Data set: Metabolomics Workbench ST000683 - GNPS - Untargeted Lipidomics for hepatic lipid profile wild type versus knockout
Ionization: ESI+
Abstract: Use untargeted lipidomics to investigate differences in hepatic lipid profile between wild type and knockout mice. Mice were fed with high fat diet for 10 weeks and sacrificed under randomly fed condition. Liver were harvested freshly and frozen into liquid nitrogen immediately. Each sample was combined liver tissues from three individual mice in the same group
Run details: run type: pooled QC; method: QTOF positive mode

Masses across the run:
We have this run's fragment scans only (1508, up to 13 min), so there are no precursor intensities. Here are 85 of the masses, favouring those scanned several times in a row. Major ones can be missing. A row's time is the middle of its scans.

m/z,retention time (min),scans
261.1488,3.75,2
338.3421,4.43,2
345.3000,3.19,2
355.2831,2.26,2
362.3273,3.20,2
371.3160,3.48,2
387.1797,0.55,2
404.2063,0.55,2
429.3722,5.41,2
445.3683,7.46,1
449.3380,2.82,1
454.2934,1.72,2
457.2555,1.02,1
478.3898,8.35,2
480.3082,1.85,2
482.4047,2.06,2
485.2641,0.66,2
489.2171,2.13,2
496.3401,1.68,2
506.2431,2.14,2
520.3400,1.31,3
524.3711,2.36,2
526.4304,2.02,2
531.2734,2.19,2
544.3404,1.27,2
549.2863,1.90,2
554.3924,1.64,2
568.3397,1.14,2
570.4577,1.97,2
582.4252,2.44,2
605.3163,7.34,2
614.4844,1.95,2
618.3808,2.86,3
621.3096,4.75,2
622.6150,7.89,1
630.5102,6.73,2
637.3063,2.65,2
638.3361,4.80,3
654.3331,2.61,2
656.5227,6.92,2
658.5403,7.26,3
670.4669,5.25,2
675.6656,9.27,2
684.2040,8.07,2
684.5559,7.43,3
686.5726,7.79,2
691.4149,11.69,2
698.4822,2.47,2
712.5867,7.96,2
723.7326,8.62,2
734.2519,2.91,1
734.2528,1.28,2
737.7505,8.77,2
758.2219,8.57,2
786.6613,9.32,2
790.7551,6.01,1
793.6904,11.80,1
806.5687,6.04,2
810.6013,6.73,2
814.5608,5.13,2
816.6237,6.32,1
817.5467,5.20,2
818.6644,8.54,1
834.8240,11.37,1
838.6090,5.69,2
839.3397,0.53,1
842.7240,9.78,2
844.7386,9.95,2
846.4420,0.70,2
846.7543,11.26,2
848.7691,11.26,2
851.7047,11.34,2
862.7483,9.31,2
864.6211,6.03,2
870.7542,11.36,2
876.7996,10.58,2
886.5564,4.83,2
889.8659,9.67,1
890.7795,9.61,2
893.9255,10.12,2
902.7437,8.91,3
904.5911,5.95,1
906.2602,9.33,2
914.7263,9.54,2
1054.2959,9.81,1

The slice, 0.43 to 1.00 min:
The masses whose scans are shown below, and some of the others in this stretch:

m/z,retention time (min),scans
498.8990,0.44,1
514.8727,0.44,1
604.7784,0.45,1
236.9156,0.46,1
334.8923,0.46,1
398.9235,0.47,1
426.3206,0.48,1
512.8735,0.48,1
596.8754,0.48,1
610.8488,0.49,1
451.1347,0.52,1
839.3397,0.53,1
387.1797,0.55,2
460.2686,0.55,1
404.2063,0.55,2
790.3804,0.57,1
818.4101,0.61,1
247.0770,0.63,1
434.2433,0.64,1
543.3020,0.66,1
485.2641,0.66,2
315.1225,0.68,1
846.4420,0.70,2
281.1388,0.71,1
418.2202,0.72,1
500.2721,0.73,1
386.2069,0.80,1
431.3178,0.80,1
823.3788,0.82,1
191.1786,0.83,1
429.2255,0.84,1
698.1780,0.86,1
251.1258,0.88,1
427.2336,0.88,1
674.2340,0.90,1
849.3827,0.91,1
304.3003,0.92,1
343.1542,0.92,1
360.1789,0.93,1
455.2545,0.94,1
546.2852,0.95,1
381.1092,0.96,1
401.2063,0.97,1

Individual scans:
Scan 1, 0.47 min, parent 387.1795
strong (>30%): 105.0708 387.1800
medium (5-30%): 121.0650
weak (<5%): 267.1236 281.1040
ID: Likely formula C22H26O6 ([M+H]+, ion C22H27O6+).
Peak assignments:
- m/z 105.0708 C8H9+
- m/z 121.0650 C8H9O+
- m/z 267.1236 C14H19O5+ loss of C8H8O
- m/z 281.1040 C14H17O6+ loss of C8H10
- m/z 387.1800 C22H27O6+ precursor
Candidates for C22H26O6 [M+H]+, with the chance of each:
- Cc1ccc(C2OC3COC(c4ccc(C)cc4)OC3C(C(O)CO)O2)cc1, p=0.51
- Cc1ccc(C2OCC(C3OC(c4ccc(C)cc4)OC3C(O)CO)O2)cc1, p=0.05
- Cc1ccc(C2OCC(C(O)C(O)C3COC(c4ccc(C)cc4)O3)O2)cc1, p=0.04
- other, p=0.40

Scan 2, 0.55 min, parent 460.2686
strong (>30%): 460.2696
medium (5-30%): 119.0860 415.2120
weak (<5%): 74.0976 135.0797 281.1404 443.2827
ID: Ion formula probably C26H38NO6+.
Peak assignments:
- m/z 119.0860 C9H11+
- m/z 135.0797 C9H11O+
- m/z 415.2120 C24H31O6+ loss of C2H7N
- m/z 460.2696 C26H38NO6+ precursor

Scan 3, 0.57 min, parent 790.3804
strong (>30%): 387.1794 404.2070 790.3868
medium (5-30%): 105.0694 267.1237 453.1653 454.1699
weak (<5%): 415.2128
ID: Appears at about the same time as scan 1, and together they fit one molecule, C22H26O6, as [M+H]+ there and [2M+NH4]+ here. The ion is then C44H56NO12+.
Peak assignments:
- m/z 105.0694 C8H9+
- m/z 267.1237 C14H19O5+
- m/z 387.1794 C22H27O6+
- m/z 404.2070 C22H30NO6+
- m/z 415.2128 C24H31O6+
- m/z 454.1699 C21H28NO10+
- m/z 790.3868 C44H56NO12+ precursor

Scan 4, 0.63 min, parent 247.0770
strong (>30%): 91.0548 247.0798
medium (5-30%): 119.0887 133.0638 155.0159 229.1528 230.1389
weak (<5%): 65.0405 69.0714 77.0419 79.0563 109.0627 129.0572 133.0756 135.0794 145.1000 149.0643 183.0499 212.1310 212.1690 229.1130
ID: Ion formula probably C14H15O2S+. Likely class: Benzene and substituted derivatives.
Peak assignments:
- m/z 77.0419 C3H9S+ loss of C11H6O2
- m/z 91.0548 C7H7+ loss of C7H8O2S
- m/z 133.0638 C9H9O+ loss of C5H6OS
- m/z 135.0794 C9H11O+ loss of C5H4OS
- m/z 155.0159 C7H7O2S+ loss of C7H8
- m/z 247.0798 C14H15O2S+ precursor
Candidates for C14H14O2S [M+H]+, with the chance of each:
- 1-methyl-4-(4-methylphenyl)sulfonylbenzene, Cc1ccc(S(=O)(=O)c2ccc(C)cc2)cc1, p=0.38
- other, p=0.62

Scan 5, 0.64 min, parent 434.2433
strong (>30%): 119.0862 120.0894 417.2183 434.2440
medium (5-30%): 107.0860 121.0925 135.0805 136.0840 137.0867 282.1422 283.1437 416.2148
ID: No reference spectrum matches. Ranked ion formulas (unconfirmed): C26H32N3O3+, score 0.88. The first would be C26H31N3O3 as [M+H]+. If C26H32N3O3+: fragment formulas: 417.2183 C26H29N2O3+, 283.1437 C17H19N2O2+, 135.0805 C9H11O+, 119.0862 C9H11+, 107.0860 C8H11+. Losses from the precursor: NH3 to 417.2183.

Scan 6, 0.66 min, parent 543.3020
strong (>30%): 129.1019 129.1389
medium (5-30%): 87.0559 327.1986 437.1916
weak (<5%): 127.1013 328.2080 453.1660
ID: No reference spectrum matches. Ranked ion formulas (unconfirmed): C25H43N4O9+, score 0.22. Low-mass fragments fit 129.1389 C7H17N2+, 87.0559 C3H7N2O+.

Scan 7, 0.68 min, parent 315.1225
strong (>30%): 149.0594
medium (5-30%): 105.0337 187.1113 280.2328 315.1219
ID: Likely Diethylene glycol dibenzoate, O=C(OCCOCCOC(=O)c1ccccc1)c1ccccc1 (C18H18O5, [M+H]+). Likely class: Benzene and substituted derivatives.
Peak assignments:
- m/z 105.0337 C7H5O+ benzoyl
- m/z 149.0594 C9H9O2+ loss of C9H10O3
- m/z 187.1113 C13H15O+ loss of C5H4O4
- m/z 315.1219 C18H19O5+ precursor
Candidates for C18H18O5 [M+H]+, with the chance of each:
- Diethylene glycol dibenzoate, O=C(OCCOCCOC(=O)c1ccccc1)c1ccccc1, p=0.87
- other, p=0.13

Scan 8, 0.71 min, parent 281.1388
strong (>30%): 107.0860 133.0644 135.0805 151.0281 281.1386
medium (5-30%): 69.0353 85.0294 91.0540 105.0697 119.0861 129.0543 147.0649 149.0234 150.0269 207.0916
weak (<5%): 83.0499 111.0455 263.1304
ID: Likely formula C15H20O5 ([M+H]+, ion C15H21O5+).
Peak assignments:
- m/z 83.0499 C5H7O+ loss of C10H14O4
- m/z 85.0294 C4H5O2+ loss of C11H16O3
- m/z 91.0540 C7H7+ loss of C8H14O5
- m/z 105.0697 C8H9+ loss of C7H12O5
- m/z 107.0860 C8H11+ loss of C7H10O5
- m/z 119.0861 C9H11+ loss of C6H10O5
- m/z 129.0543 C6H9O3+ loss of C9H12O2
- m/z 133.0644 C9H9O+ loss of C6H12O4
- m/z 135.0805 C9H11O+ loss of C6H10O4
- m/z 147.0649 C6H11O4+ loss of C9H10O
- m/z 149.0234 C8H5O3+ loss of C7H16O2
- m/z 281.1386 C15H21O5+ precursor

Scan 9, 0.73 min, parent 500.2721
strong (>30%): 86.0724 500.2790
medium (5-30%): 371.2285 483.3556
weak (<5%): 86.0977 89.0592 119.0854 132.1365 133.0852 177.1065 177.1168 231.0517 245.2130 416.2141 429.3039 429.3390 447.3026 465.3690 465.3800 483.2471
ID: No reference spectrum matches. Formula: undetermined. Losses from the precursor: C5H7NO3 to 371.2285. Low-mass fragments fit 119.0854 C9H11+, 89.0592 C4H9O2+.

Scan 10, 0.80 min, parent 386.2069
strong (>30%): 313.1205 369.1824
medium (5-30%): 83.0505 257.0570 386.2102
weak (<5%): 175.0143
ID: Ion formula probably C19H33NO5P+.
Peak assignments:
- m/z 257.0570 C11H14O5P+ loss of C8H19N
- m/z 313.1205 C15H22O5P+ loss of C4H11N
- m/z 369.1824 C19H30O5P+ loss of NH3
- m/z 386.2102 C19H33NO5P+ precursor

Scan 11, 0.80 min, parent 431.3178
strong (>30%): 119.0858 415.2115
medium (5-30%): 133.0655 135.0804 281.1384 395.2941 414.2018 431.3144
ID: Composition C27H43O4+; not identified further. Some main peaks are unassigned, so the spectrum may be mixed.

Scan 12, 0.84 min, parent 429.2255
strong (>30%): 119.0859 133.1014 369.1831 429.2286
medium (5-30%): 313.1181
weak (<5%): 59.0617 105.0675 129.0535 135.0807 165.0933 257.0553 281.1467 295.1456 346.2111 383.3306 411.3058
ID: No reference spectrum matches. Formula: undetermined. Low-mass fragments fit 133.1014 C10H13+, 119.0859 C9H11+.

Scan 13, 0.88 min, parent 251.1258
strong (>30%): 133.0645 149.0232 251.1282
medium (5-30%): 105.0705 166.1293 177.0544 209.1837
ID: Likely formula C14H18O4 ([M+H]+, ion C14H19O4+). Likely class: Benzene and substituted derivatives.
Peak assignments:
- m/z 105.0705 C8H9+ loss of C6H10O4
- m/z 133.0645 C9H9O+ loss of C5H10O3
- m/z 149.0232 C8H5O3+ loss of C6H14O
- m/z 177.0544 C10H9O3+ loss of C4H10O
- m/z 251.1282 C14H19O4+ precursor

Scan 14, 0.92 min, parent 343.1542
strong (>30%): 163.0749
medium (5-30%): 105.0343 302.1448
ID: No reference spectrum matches. Ranked ion formulas (unconfirmed): C20H23O5+, score 0.50.

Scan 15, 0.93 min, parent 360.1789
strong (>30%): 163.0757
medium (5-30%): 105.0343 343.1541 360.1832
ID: [M+NH4]+ of C20H22O5; a weak lead is Di(propylene glycol) dibenzoate, CC(COCC(C)OC(=O)c1ccccc1)OC(=O)c1ccccc1 or something close to it.
Peak assignments:
- m/z 105.0343 C7H5O+
- m/z 163.0757 C10H11O2+ loss of C10H15NO3
- m/z 343.1541 C20H23O5+ loss of NH3
- m/z 360.1832 C20H26NO5+ precursor
Candidates for C20H22O5 [M+NH4]+, with the chance of each:
- Di(propylene glycol) dibenzoate, CC(COCC(C)OC(=O)c1ccccc1)OC(=O)c1ccccc1, p=0.40
- 3-(3-benzoyloxypropoxy)propyl benzoate, O=C(OCCCOCCCOC(=O)c1ccccc1)c1ccccc1, p=0.08
- 2-(2-benzoyloxypropoxy)propyl benzoate, CC(COC(=O)c1ccccc1)OCC(C)OC(=O)c1ccccc1, p=0.04
- 2-(1-benzoyloxypropan-2-yloxy)propyl benzoate, CC(COC(=O)c1ccccc1)OC(C)COC(=O)c1ccccc1, p=0.03
- other, p=0.45

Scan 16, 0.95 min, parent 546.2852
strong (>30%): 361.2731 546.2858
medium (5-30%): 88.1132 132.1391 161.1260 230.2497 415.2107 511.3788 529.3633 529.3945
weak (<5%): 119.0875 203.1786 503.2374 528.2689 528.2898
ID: Ion formula probably C26H45NO9P+.
Peak assignments:
- m/z 88.1132 C5H14N+
- m/z 132.1391 C7H18NO+
- m/z 203.1786 C15H23+
- m/z 361.2731 C23H37O3+ loss of C3H8NO6P
- m/z 503.2374 C24H40O9P+ loss of C2H5N
- m/z 528.2689 C26H43NO8P+ loss of H2O
- m/z 546.2858 C26H45NO9P+ precursor

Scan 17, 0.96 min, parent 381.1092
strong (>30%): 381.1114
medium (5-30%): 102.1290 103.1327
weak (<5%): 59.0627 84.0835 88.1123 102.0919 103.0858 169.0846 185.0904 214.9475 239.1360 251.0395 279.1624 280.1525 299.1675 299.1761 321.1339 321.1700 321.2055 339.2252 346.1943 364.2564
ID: Comes out with scan 15, and together they fit one molecule, C20H22O5, as [M+NH4]+ there and [M+K]+ here. From this scan alone: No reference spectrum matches. Formula: undetermined. Low-mass fragments fit 103.0858 C4H11N2O+, 102.0919 C5H12NO+, 88.1123 C5H14N+.

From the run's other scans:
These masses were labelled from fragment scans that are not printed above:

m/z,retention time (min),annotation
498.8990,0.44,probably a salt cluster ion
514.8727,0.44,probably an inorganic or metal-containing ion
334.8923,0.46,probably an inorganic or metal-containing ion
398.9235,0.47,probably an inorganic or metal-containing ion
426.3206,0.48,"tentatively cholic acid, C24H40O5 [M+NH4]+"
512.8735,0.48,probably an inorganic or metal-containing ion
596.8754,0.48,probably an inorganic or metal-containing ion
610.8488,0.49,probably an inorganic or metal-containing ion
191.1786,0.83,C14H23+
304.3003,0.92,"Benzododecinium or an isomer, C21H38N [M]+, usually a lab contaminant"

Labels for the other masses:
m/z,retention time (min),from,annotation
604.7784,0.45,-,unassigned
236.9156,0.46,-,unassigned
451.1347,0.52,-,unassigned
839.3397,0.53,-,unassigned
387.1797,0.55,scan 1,probably C22H26O6 [M+H]+
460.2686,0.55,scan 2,tentatively C26H38NO6+
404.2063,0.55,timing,probably [M+NH4]+ of the molecule that gives 387.1797 (C22H26O6)
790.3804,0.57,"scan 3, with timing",probably [2M+NH4]+ of the molecule that gives 387.1797 (C22H26O6)
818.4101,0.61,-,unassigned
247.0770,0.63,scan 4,tentatively C14H15O2S+
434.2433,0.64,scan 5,unassigned
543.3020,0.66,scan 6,unassigned
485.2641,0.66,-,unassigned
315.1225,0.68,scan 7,"likely Diethylene glycol dibenzoate, C18H18O5 [M+H]+, usually a lab contaminant"
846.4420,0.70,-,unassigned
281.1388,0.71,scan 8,probably C15H20O5 [M+H]+
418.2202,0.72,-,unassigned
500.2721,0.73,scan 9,unassigned
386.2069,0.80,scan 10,tentatively C19H33NO5P+
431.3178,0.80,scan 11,probably C27H43O4+ (the spectrum may be mixed)
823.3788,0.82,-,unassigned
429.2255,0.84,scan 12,unassigned
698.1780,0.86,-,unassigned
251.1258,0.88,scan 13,probably C14H18O4 [M+H]+
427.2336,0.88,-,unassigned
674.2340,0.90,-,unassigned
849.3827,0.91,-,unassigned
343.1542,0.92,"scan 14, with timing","probably [M+H]+ of the molecule that gives 360.1789 (tentatively Di(propylene glycol) dibenzoate or an isomer), usually a lab contaminant"
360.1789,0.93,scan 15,"tentatively Di(propylene glycol) dibenzoate or an isomer, C20H22O5 [M+NH4]+, usually a lab contaminant"
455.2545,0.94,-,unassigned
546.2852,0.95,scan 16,tentatively C26H45NO9P+
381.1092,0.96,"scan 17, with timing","probably [M+K]+ of the molecule that gives 360.1789 (tentatively Di(propylene glycol) dibenzoate or an isomer), usually a lab contaminant"
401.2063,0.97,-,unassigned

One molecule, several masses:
- At 0.55 min, 3 masses probably come from one molecule, C22H26O6: 387.1797 [M+H]+, 404.2063 [M+NH4]+ and 790.3804 [2M+NH4]+.
- At 0.93 min, 3 masses probably come from one molecule, tentatively Di(propylene glycol) dibenzoate or an isomer (C20H22O5), usually a lab contaminant: 360.1789 [M+NH4]+, 343.1542 [M+H]+ and 381.1092 [M+K]+.